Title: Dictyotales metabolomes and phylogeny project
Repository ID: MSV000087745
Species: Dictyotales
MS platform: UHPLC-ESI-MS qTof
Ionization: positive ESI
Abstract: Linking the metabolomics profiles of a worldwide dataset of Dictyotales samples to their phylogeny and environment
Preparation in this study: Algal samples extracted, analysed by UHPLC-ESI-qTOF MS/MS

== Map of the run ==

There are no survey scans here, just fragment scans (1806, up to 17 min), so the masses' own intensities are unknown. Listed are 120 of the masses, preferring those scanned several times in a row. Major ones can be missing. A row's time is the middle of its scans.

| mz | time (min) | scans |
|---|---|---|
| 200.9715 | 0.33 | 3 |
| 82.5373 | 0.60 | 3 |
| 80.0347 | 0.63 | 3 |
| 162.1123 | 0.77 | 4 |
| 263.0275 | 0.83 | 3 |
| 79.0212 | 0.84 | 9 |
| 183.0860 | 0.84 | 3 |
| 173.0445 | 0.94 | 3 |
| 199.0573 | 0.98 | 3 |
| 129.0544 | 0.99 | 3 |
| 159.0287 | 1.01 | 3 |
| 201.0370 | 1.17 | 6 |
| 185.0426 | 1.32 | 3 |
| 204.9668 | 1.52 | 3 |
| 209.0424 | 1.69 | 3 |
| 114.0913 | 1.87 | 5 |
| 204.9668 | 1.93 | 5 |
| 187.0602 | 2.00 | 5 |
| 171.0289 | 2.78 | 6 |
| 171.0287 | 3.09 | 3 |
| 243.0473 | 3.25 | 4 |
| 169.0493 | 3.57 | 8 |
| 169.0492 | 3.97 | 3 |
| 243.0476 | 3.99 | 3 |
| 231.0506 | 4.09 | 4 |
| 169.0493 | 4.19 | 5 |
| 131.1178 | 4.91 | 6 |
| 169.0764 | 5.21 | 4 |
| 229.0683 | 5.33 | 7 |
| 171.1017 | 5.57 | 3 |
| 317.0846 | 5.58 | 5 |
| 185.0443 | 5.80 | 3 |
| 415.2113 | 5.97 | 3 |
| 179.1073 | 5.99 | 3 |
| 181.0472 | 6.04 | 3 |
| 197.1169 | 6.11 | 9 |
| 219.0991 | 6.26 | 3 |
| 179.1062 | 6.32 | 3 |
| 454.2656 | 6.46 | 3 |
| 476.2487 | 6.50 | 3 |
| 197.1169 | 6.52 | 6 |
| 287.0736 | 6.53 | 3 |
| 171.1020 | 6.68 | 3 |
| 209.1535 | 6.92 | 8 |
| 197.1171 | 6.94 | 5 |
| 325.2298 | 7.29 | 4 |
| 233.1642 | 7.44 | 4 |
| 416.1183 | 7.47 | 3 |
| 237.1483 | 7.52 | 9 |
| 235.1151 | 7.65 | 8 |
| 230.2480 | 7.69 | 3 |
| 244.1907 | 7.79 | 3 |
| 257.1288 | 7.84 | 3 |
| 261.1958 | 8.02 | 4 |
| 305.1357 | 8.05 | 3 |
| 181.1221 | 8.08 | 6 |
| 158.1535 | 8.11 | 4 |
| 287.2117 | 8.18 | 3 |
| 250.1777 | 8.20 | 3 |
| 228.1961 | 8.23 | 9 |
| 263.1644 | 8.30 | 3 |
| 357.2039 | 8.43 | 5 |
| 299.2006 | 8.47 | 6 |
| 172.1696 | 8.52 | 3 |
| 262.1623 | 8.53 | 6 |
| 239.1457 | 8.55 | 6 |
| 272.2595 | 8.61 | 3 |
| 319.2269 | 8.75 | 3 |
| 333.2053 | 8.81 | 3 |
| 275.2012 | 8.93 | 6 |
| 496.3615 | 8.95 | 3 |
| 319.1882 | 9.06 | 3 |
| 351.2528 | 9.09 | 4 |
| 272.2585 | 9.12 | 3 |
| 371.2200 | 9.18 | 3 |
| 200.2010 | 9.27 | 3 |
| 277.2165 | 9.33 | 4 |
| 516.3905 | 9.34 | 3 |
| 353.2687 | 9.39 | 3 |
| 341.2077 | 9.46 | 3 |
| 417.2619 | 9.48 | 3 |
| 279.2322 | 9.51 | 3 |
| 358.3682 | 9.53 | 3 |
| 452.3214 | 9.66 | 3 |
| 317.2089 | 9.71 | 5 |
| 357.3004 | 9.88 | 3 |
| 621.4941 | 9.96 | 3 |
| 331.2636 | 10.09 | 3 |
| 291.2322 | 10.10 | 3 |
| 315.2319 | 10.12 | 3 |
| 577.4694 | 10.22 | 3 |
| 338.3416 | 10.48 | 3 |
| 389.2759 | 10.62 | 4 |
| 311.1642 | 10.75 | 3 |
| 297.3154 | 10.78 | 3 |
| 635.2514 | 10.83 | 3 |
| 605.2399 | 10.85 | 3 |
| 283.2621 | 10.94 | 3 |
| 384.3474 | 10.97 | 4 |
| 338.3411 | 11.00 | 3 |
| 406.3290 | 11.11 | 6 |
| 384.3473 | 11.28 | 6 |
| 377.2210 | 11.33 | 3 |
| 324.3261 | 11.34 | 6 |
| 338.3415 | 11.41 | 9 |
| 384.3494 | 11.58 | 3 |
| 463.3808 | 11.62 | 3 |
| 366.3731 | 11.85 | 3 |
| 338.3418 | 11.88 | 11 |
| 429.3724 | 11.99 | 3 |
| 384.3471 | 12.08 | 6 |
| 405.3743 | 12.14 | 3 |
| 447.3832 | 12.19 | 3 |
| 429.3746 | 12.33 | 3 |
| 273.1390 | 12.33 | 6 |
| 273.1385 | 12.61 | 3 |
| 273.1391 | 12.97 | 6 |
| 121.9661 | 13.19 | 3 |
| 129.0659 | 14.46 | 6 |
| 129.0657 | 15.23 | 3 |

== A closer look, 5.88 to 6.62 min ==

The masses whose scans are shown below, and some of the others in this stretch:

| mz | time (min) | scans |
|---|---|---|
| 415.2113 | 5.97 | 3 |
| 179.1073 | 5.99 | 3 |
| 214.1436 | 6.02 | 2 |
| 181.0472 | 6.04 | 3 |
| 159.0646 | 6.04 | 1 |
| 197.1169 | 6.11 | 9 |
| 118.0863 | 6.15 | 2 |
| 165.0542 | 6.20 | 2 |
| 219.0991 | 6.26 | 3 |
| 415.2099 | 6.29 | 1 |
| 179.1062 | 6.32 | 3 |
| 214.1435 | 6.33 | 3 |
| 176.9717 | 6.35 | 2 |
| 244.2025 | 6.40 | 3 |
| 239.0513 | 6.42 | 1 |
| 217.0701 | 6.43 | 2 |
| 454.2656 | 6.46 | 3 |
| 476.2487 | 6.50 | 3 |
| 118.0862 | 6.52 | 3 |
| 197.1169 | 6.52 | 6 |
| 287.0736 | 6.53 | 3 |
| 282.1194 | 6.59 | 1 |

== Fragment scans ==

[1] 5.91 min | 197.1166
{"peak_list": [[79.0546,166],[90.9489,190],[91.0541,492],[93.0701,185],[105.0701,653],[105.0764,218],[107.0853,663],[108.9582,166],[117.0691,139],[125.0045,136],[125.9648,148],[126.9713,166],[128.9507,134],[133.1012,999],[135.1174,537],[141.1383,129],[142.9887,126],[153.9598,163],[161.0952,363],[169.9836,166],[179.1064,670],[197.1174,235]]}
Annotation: Ion C11H17O3+, likely [M+H]+ of C11H16O3; structure open. Estimated probability 0.95.
Structure candidates for C11H16O3 [M+H]+, most likely first: Loliolide, CC1(C)CC(O)CC2(C)OC(=O)C=C12, p=47%; 2-hydroxy-8-methyl-10-oxatricyclo[5.4.0.04,8]undecan-9-one, CC12C(=O)OCC3C(O)CC1CCC32, p=8%; 8-hydroxy-5,5-dimethyl-4-oxatricyclo[5.2.1.02,6]decan-3-one, CC1(C)OC(=O)C2C3CC(O)C(C3)C21, p=6%; CC(C)(O)C1C2CC3OC(=O)C1C3C2, p=3%; something else, p=36%
Fragment ions: 197.1174 = C11H17O3+ precursor; 179.1064 = C11H15O2+ loss of H2O; 161.0952 = C11H13O+ loss of 2 H2O; 135.1174 = C10H15+ loss of CH2O3; 133.1012 = C10H13+ loss of CH2O2 + H2O; 117.0691 = C9H9+; 107.0853 = C8H11+ loss of C3H6O3; 105.0701 = C8H9+ loss of C3H8O3; 93.0701 = C7H9+ loss of C4H8O3; 91.0541 = C7H7+ loss of C4H10O3; 79.0546 = C6H7+ loss of C5H10O3

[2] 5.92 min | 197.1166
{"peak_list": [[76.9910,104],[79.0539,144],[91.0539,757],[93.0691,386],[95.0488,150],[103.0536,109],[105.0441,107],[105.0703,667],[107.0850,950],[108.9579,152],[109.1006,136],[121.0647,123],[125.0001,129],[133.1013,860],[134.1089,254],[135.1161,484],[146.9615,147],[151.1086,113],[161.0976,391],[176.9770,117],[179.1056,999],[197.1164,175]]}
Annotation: C11H16O3, [M+H]+: Loliolide or an isomer (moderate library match). CC1(C)CC(O)CC2(C)OC(=O)C=C12. Compound class: Benzofurans.
Fragment ions: 197.1164 = C11H17O3+ precursor; 179.1056 = C11H15O2+ loss of H2O; 135.1161 = C10H15+ loss of CH2O3; 134.1089 = C10H14+•; 133.1013 = C10H13+ loss of CH2O2 + H2O; 121.0647 = C8H9O+ loss of C3H8O2; 109.1006 = C8H13+ loss of C3H4O3; 107.0850 = C8H11+ loss of C3H6O3; 105.0703 = C8H9+ loss of C3H8O3; 103.0536 = C8H7+; 95.0488 = C6H7O+ loss of C5H10O2; 93.0691 = C7H9+ loss of C4H8O3; 91.0539 = C7H7+ loss of C4H10O3; 79.0539 = C6H7+ loss of C5H10O3

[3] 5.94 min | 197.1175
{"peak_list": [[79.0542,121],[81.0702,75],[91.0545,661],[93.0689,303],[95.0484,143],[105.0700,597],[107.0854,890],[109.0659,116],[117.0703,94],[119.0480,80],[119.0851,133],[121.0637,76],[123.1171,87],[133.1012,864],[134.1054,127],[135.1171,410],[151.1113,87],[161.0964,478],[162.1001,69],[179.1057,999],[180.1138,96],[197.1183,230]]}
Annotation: [M+H]+ of Loliolide (C11H16O3); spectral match. CC1(C)CC(O)CC2(C)OC(=O)C=C12. (Organoheterocyclic compounds / Benzofurans).
Fragment ions: 197.1183 = C11H17O3+ precursor; 179.1057 = C11H15O2+ loss of H2O; 161.0964 = C11H13O+ loss of 2 H2O; 151.1113 = C10H15O+ loss of CH2O2; 135.1171 = C10H15+ loss of CH2O3; 133.1012 = C10H13+ loss of CH2O2 + H2O; 123.1171 = C9H15+ loss of C2H2O3; 121.0637 = C8H9O+ loss of C3H8O2; 119.0851 = C9H11+ loss of C2H6O3; 117.0703 = C9H9+; 107.0854 = C8H11+ loss of C3H6O3; 105.0700 = C8H9+ loss of C3H8O3; 95.0484 = C6H7O+ loss of C5H10O2; 93.0689 = C7H9+ loss of C4H8O3; 91.0545 = C7H7+ loss of C4H10O3; 81.0702 = C6H9+ loss of C5H8O3; 79.0542 = C6H7+ loss of C5H10O3

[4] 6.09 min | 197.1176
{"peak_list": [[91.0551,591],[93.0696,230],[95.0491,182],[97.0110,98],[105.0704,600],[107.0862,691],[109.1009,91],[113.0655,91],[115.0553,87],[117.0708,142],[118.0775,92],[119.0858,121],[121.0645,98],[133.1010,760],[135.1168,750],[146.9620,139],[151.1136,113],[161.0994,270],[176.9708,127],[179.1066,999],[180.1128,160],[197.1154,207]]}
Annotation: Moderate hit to Loliolide, O1C(=O)C=C2C(C)(C)CC(O)CC12C; C11H16O3 as [M+H]+. The formula is firmer than the structure. Class: Organoheterocyclic compounds > Benzofurans.
Fragment ions: 197.1154 = C11H17O3+ precursor; 179.1066 = C11H15O2+ loss of H2O; 135.1168 = C10H15+ loss of CH2O3; 133.1010 = C10H13+ loss of CH2O2 + H2O; 121.0645 = C8H9O+ loss of C3H8O2; 119.0858 = C9H11+ loss of C2H6O3; 117.0708 = C9H9+; 109.1009 = C8H13+ loss of C3H4O3; 107.0862 = C8H11+ loss of C3H6O3; 105.0704 = C8H9+ loss of C3H8O3; 95.0491 = C6H7O+ loss of C5H10O2; 93.0696 = C7H9+ loss of C4H8O3; 91.0551 = C7H7+ loss of C4H10O3

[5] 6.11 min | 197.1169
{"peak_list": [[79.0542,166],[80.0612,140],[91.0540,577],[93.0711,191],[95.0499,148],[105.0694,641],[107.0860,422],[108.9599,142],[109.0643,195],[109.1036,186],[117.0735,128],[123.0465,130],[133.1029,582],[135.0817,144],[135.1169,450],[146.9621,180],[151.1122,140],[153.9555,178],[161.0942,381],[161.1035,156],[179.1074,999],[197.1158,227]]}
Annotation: [M+H]+ of C11H16O3, probably Loliolide, CC1(C)CC(O)CC2(C)OC(=O)C=C12. Estimated probability 0.82.
Structure candidates for C11H16O3 [M+H]+, most likely first: Loliolide, CC1(C)CC(O)CC2(C)OC(=O)C=C12, p=82%; something else, p=18%
Fragment ions: 197.1158 = C11H17O3+ precursor; 179.1074 = C11H15O2+ loss of H2O; 151.1122 = C10H15O+ loss of CH2O2; 135.1169 = C10H15+ loss of CH2O3; 109.0643 = C7H9O+ loss of C4H8O2; 107.0860 = C8H11+ loss of C3H6O3; 105.0694 = C8H9+ loss of C3H8O3; 95.0499 = C6H7O+ loss of C5H10O2; 91.0540 = C7H7+ loss of C4H10O3; 79.0542 = C6H7+ loss of C5H10O3

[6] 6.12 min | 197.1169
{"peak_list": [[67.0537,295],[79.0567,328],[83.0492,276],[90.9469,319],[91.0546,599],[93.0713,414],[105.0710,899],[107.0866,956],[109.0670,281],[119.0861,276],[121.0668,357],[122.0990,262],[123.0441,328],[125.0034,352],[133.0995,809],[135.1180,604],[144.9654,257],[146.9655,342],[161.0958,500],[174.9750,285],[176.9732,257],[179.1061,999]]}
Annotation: The ion is C11H17O3+. A better scan would help confirm this.

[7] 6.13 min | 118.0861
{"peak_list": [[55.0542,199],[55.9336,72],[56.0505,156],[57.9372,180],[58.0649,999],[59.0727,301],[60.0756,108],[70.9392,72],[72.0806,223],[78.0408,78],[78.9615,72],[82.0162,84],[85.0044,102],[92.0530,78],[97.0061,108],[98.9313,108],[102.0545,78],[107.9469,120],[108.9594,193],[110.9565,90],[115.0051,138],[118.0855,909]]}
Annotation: The ion is C5H12NO2+. Estimated probability 1.00. Likely class: Carboxylic acids and derivatives.
Fragment ions: 118.0855 = C5H12NO2+ precursor; 102.0545 = C4H8NO2+ loss of CH4; 72.0806 = C4H10N+ loss of CH2O2; 58.0649 = C3H8N+ loss of C2H4O2; 55.0542 = C4H7+ loss of CH5NO2

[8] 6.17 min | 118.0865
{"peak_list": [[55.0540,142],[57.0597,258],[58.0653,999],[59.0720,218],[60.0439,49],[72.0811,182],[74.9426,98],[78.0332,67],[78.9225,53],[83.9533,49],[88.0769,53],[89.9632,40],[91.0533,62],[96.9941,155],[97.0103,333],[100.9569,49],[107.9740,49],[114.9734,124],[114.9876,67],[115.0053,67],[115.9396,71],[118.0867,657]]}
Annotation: The ion is C5H12NO2+. Estimated probability 0.98.
Fragment ions: 118.0867 = C5H12NO2+ precursor; 72.0811 = C4H10N+ loss of CH2O2; 60.0439 = C2H6NO+ loss of C3H6O; 58.0653 = C3H8N+ loss of C2H4O2; 55.0540 = C4H7+ loss of CH5NO2

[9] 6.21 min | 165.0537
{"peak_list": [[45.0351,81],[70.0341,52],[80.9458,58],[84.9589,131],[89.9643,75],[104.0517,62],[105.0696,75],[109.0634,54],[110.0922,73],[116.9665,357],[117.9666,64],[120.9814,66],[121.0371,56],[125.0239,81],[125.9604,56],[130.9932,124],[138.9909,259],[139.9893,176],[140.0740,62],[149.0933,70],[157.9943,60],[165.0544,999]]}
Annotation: The ion is C9H9O3+. A better scan would help confirm this. Some main peaks are unassigned, so the spectrum may be mixed.

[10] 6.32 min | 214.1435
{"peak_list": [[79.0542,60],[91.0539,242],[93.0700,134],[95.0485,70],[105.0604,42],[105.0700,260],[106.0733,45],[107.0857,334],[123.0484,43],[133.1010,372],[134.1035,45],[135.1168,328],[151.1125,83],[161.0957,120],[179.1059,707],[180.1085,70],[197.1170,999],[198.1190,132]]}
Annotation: Ion C11H20NO3+, likely [M+NH4]+ of C11H16O3; structure open. Estimated probability 0.98.
Structure candidates for C11H16O3 [M+NH4]+, most likely first: Loliolide, CC1(C)CC(O)CC2(C)OC(=O)C=C12, p=48%; 8-hydroxy-5,5-dimethyl-4-oxatricyclo[5.2.1.02,6]decan-3-one, CC1(C)OC(=O)C2C3CC(O)C(C3)C21, p=12%; something else, p=40%
Fragment ions: 197.1170 = C11H17O3+ loss of NH3; 179.1059 = C11H15O2+ loss of H2O + NH3; 161.0957 = C11H13O+ loss of 2 H2O + NH3; 151.1125 = C10H15O+ loss of CH5NO2; 135.1168 = C10H15+ loss of CH5NO3; 133.1010 = C10H13+; 107.0857 = C8H11+ loss of C3H9NO3; 105.0700 = C8H9+; 95.0485 = C6H7O+ loss of C5H13NO2; 93.0700 = C7H9+ loss of C4H11NO3; 91.0539 = C7H7+; 79.0542 = C6H7+ loss of C5H13NO3

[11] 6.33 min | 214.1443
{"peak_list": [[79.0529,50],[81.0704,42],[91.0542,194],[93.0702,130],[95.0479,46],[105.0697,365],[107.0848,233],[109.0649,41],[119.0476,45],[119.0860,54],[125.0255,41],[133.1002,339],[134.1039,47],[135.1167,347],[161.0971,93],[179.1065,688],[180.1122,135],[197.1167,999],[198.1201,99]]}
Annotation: Ion C11H20NO3+, likely [M+NH4]+ of C11H16O3; structure open. Estimated probability 0.99.
Structure candidates for C11H16O3 [M+NH4]+, most likely first: Loliolide, CC1(C)CC(O)CC2(C)OC(=O)C=C12, p=49%; 8-hydroxy-5,5-dimethyl-4-oxatricyclo[5.2.1.02,6]decan-3-one, CC1(C)OC(=O)C2C3CC(O)C(C3)C21, p=12%; something else, p=39%
Fragment ions: 197.1167 = C11H17O3+ loss of NH3; 179.1065 = C11H15O2+ loss of H2O + NH3; 135.1167 = C10H15+ loss of CH5NO3; 133.1002 = C10H13+; 119.0860 = C9H11+; 109.0649 = C7H9O+ loss of C4H11NO2; 107.0848 = C8H11+ loss of C3H9NO3; 105.0697 = C8H9+; 93.0702 = C7H9+ loss of C4H11NO3; 91.0542 = C7H7+; 81.0704 = C6H9+ loss of C5H11NO3

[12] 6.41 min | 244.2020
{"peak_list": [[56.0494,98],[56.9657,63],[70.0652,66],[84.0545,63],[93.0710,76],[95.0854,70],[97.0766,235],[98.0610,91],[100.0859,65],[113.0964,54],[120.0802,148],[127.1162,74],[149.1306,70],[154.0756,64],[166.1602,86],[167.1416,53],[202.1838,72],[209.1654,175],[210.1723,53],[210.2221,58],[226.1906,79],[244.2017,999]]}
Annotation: Precursor loses H2O to 226.1906, H2O + NH3 to 209.1654. Candidate ion formulas, none certain: C12H26N3O2+ 0.59. Top candidate: [M+H]+ of C12H25N3O2. Assuming C12H26N3O2+: fragments: 226.1906 C12H24N3O+, 209.1654 C12H21N2O+, 120.0802 C8H10N+, 113.0964 C7H13O+, 100.0859 C4H10N3+, 98.0610 C5H8NO+, 97.0766 C5H9N2+, 95.0854 C7H11+, 70.0652 C4H8N+, 56.0494 C3H6N+.

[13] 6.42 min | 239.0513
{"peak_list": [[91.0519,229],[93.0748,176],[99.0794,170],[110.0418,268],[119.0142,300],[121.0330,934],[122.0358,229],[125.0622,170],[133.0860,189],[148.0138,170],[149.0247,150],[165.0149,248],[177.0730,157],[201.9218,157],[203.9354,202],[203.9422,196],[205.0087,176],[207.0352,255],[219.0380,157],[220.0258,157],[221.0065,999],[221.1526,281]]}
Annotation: Best ion formula, uncertain: C9H12NaO6+. Another ion of the same compound would help confirm this. Some main peaks are unassigned, so the spectrum may be mixed.

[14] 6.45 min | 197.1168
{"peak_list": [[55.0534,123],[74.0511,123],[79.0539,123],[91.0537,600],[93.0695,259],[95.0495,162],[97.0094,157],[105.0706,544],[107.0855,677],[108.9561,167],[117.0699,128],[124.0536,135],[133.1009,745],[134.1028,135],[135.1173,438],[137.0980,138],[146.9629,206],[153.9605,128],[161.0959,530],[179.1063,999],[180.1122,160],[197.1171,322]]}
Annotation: Ion C11H17O3+, likely [M+H]+ of C11H16O3; structure open. Estimated probability 0.96.
Structure candidates for C11H16O3 [M+H]+, most likely first: Loliolide, CC1(C)CC(O)CC2(C)OC(=O)C=C12, p=48%; 2-hydroxy-8-methyl-10-oxatricyclo[5.4.0.04,8]undecan-9-one, CC12C(=O)OCC3C(O)CC1CCC32, p=8%; 8-hydroxy-5,5-dimethyl-4-oxatricyclo[5.2.1.02,6]decan-3-one, CC1(C)OC(=O)C2C3CC(O)C(C3)C21, p=6%; CC(C)(O)C1C2CC3OC(=O)C1C3C2, p=3%; something else, p=35%
Fragment ions: 197.1171 = C11H17O3+ precursor; 179.1063 = C11H15O2+ loss of H2O; 161.0959 = C11H13O+ loss of 2 H2O; 135.1173 = C10H15+ loss of CH2O3; 133.1009 = C10H13+ loss of CH2O2 + H2O; 117.0699 = C9H9+; 107.0855 = C8H11+ loss of C3H6O3; 105.0706 = C8H9+ loss of C3H8O3; 95.0495 = C6H7O+ loss of C5H10O2; 93.0695 = C7H9+ loss of C4H8O3; 91.0537 = C7H7+ loss of C4H10O3; 79.0539 = C6H7+ loss of C5H10O3; 55.0534 = C4H7+ loss of C7H10O3

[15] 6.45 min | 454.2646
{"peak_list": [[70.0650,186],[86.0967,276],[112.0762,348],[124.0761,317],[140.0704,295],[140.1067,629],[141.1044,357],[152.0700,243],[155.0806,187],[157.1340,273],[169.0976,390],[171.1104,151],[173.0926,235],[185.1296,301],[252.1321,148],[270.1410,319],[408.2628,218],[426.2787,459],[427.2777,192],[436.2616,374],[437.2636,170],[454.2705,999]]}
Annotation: Fragments with one fitting formula: 157.1340 C8H17N2O+, 124.0761 C7H10NO+, 112.0762 C6H10NO+, 86.0967 C5H12N+, 70.0650 C4H8N+.

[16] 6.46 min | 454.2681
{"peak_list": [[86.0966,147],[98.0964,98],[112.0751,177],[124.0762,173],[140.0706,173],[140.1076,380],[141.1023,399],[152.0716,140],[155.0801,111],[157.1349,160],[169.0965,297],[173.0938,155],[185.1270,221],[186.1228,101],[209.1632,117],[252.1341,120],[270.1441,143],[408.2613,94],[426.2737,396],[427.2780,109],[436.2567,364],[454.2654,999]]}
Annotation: Ion C21H36N5O6+, likely [M+H]+ of C21H35N5O6; structure open. Estimated probability 0.91.
Fragment ions: 454.2654 = C21H36N5O6+ precursor; 436.2567 = C21H34N5O5+ loss of H2O; 426.2737 = C20H36N5O5+ loss of CO; 408.2613 = C20H34N5O4+ loss of CH2O2; 270.1441 = C12H20N3O4+ loss of C9H16N2O2; 252.1341 = C12H18N3O3+; 209.1632 = C10H19N5+•; 186.1228 = C8H16N3O2+; 173.0938 = C10H11N3+•; 169.0965 = C8H13N2O2+; 155.0801 = C5H9N5O+•; 141.1023 = C7H13N2O+; 140.1076 = C8H14NO+; 140.0706 = C7H10NO2+; 124.0762 = C7H10NO+; 112.0751 = C6H10NO+; 98.0964 = C6H12N+; 86.0966 = C5H12N+

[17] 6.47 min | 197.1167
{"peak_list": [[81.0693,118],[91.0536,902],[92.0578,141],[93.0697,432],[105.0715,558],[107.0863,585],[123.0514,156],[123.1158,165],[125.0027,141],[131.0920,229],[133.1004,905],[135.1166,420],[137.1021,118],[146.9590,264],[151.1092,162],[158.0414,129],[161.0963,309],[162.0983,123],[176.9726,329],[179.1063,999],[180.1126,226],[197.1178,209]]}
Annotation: Ion C11H17O3+, likely [M+H]+ of C11H16O3; structure open. Estimated probability 0.95.
Structure candidates for C11H16O3 [M+H]+, most likely first: Loliolide, CC1(C)CC(O)CC2(C)OC(=O)C=C12, p=47%; 2-hydroxy-8-methyl-10-oxatricyclo[5.4.0.04,8]undecan-9-one, CC12C(=O)OCC3C(O)CC1CCC32, p=8%; 8-hydroxy-5,5-dimethyl-4-oxatricyclo[5.2.1.02,6]decan-3-one, CC1(C)OC(=O)C2C3CC(O)C(C3)C21, p=6%; CC(C)(O)C1C2CC3OC(=O)C1C3C2, p=3%; something else, p=36%
Fragment ions: 197.1178 = C11H17O3+ precursor; 179.1063 = C11H15O2+ loss of H2O; 161.0963 = C11H13O+ loss of 2 H2O; 135.1166 = C10H15+ loss of CH2O3; 133.1004 = C10H13+ loss of CH2O2 + H2O; 123.1158 = C9H15+ loss of C2H2O3; 107.0863 = C8H11+ loss of C3H6O3; 93.0697 = C7H9+ loss of C4H8O3; 91.0536 = C7H7+ loss of C4H10O3; 81.0693 = C6H9+ loss of C5H8O3

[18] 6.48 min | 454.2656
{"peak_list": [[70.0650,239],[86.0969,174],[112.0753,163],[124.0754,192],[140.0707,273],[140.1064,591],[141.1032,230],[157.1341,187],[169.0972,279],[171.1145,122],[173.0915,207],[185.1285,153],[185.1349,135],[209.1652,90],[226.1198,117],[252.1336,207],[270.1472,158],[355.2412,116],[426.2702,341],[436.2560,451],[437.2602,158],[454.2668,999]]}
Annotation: Ion C21H36N5O6+, likely [M+H]+ of C21H35N5O6; structure open. Estimated probability 0.90.
Fragment ions: 454.2668 = C21H36N5O6+ precursor; 436.2560 = C21H34N5O5+ loss of H2O; 426.2702 = C20H36N5O5+ loss of CO; 270.1472 = C14H22O5+•; 252.1336 = C12H18N3O3+; 209.1652 = C12H21N2O+; 185.1285 = C9H17N2O2+; 173.0915 = C7H13N2O3+; 169.0972 = C8H13N2O2+; 157.1341 = C8H17N2O+; 141.1032 = C7H13N2O+; 140.1064 = C8H14NO+; 140.0707 = C7H10NO2+; 124.0754 = C7H10NO+; 112.0753 = C6H10NO+; 86.0969 = C5H12N+; 70.0650 = C4H8N+

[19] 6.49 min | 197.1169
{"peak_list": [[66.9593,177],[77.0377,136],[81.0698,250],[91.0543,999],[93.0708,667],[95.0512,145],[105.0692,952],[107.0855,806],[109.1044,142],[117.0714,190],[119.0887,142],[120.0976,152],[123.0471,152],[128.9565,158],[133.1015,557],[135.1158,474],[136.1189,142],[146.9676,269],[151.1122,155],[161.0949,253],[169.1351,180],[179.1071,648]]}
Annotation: [M+H]+ of C11H16O3, probably Loliolide, CC1(C)CC(O)CC2(C)OC(=O)C=C12. Estimated probability 0.83.
Structure candidates for C11H16O3 [M+H]+, most likely first: Loliolide, CC1(C)CC(O)CC2(C)OC(=O)C=C12, p=83%; something else, p=17%
Fragment ions: 179.1071 = C11H15O2+ loss of H2O; 161.0949 = C11H13O+ loss of 2 H2O; 151.1122 = C10H15O+ loss of CH2O2; 135.1158 = C10H15+ loss of CH2O3; 133.1015 = C10H13+ loss of CH2O2 + H2O; 107.0855 = C8H11+ loss of C3H6O3; 105.0692 = C8H9+ loss of C3H8O3; 93.0708 = C7H9+ loss of C4H8O3; 91.0543 = C7H7+ loss of C4H10O3; 81.0698 = C6H9+ loss of C5H8O3; 77.0377 = C6H5+ loss of C5H12O3

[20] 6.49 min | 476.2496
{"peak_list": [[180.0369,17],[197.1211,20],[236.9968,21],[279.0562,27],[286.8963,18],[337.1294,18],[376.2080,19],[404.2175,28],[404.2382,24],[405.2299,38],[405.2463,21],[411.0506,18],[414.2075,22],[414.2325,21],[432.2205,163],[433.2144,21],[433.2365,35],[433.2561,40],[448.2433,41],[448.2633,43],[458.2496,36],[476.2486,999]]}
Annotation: Comes out with scan 16, and together they fit one molecule, C21H35N5O6, as [M+H]+ there and [M+Na]+ here. The ion is then C21H35N5NaO6+.

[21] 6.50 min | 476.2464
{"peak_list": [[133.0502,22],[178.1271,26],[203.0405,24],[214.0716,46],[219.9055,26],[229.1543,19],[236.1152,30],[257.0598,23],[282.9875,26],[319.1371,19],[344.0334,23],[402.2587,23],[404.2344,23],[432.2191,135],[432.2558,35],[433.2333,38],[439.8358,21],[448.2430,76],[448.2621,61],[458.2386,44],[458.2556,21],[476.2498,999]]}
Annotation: Elutes with scan 16, and the two masses fit one molecule, C21H35N5O6, as [M+H]+ there and [M+Na]+ here. That would make the ion C21H35N5NaO6+.

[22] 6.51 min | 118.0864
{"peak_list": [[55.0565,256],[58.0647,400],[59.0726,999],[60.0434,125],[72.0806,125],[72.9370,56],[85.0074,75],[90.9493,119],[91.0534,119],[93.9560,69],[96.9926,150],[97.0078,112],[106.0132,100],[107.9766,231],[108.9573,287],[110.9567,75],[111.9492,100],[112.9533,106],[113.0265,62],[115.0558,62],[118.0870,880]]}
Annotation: The ion is C5H12NO2+. Estimated probability 0.98. Likely class: Carboxylic acids and derivatives.
Fragment ions: 118.0870 = C5H12NO2+ precursor; 72.0806 = C4H10N+ loss of CH2O2; 60.0434 = C2H6NO+ loss of C3H6O; 58.0647 = C3H8N+ loss of C2H4O2

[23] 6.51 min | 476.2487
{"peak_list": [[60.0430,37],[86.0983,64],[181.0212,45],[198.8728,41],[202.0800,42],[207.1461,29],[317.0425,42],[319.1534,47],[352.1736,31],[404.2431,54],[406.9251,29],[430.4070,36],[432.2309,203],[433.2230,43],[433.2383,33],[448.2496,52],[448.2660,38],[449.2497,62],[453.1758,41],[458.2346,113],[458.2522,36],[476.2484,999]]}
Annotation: Appears at about the same time as scan 16, and together they fit one molecule, C21H35N5O6, as [M+H]+ there and [M+Na]+ here. So this ion is probably C21H35N5NaO6+.

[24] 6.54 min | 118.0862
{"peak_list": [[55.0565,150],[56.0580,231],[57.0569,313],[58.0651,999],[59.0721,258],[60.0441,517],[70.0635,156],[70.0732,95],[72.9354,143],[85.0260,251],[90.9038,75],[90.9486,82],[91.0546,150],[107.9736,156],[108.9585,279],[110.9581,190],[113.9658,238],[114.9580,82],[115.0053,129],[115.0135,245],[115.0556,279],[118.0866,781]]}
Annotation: The ion is C5H12NO2+.

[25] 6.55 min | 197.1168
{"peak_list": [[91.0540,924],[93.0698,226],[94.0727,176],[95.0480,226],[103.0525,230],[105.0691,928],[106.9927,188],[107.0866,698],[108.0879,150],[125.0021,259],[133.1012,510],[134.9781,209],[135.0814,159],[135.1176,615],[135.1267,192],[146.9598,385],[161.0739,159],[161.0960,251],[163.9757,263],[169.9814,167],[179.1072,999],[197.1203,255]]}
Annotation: Ion C11H17O3+, likely [M+H]+ of C11H16O3; structure open.

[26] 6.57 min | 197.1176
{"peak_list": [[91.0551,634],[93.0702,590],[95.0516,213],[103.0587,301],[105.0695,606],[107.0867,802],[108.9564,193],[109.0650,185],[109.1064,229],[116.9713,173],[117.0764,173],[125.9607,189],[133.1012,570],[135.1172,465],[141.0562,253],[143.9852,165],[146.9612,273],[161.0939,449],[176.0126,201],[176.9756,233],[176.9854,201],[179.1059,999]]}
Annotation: The ion is C11H17O3+. A better scan would help confirm this.

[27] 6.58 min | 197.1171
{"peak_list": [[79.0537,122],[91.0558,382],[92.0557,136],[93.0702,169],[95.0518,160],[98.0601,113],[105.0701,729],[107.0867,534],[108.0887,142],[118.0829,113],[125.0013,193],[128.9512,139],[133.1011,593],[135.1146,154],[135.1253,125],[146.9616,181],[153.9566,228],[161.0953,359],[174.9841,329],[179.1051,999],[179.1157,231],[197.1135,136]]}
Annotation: The ion is C11H17O3+. A better scan would help confirm this.

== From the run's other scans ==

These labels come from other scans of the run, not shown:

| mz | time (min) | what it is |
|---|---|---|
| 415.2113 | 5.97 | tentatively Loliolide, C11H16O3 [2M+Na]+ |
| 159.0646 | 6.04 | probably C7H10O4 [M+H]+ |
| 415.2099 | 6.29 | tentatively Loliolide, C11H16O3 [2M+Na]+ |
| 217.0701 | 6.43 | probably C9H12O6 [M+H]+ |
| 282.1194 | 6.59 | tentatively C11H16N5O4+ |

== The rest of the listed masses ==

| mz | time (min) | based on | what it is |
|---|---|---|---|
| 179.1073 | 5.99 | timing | probably [M+H-H2O]+ of the molecule that gives 415.2113 (tentatively Loliolide) |
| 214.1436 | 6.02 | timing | probably [M+NH4]+ of the molecule that gives 415.2113 (tentatively Loliolide) |
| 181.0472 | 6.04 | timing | probably [M+Na]+ of the molecule that gives 159.0646 (C7H10O4) |
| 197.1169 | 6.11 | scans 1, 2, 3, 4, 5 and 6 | putatively Loliolide, C11H16O3 [M+H]+ |
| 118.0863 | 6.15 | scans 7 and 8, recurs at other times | C5H12NO2+ (perhaps background, or a peak's tail) |
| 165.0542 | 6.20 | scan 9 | probably C9H9O3+ (the spectrum may be mixed) |
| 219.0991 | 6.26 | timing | probably [M+Na]+ of the molecule that gives 415.2099 (tentatively Loliolide) |
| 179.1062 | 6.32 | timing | probably [M+H-H2O]+ of the molecule that gives 415.2099 (tentatively Loliolide) |
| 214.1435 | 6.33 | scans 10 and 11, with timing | probably [M+NH4]+ of the molecule that gives 415.2099 (tentatively Loliolide) |
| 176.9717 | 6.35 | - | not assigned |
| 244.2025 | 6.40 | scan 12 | not assigned |
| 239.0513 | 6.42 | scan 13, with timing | probably [M+Na]+ of the molecule that gives 217.0701 (C9H12O6) |
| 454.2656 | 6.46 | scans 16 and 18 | probably C21H35N5O6 [M+H]+ |
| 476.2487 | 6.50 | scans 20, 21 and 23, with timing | probably [M+Na]+ of the molecule that gives 454.2656 (C21H35N5O6) |
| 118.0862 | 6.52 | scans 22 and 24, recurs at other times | C5H12NO2+ (perhaps background, or a peak's tail) |
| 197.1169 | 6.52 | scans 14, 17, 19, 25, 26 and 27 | likely Loliolide, C11H16O3 [M+H]+ |
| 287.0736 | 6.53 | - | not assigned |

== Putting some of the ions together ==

- At 5.97 min, 3 masses probably come from one molecule, tentatively Loliolide (C11H16O3): 415.2113 [2M+Na]+, 214.1436 [M+NH4]+ and 179.1073 [M+H-H2O]+.
- At 6.04 min, 2 masses probably come from one molecule, C7H10O4: 159.0646 [M+H]+ and 181.0472 [M+Na]+.
- At 6.29 min, 4 masses probably come from one molecule, tentatively Loliolide (C11H16O3): 415.2099 [2M+Na]+, 219.0991 [M+Na]+, 214.1435 [M+NH4]+ and 179.1062 [M+H-H2O]+.
- At 6.43 min, 2 masses probably come from one molecule, C9H12O6: 217.0701 [M+H]+ and 239.0513 [M+Na]+.
- At 6.46 min, 2 masses probably come from one molecule, C21H35N5O6: 454.2656 [M+H]+ and 476.2487 [M+Na]+.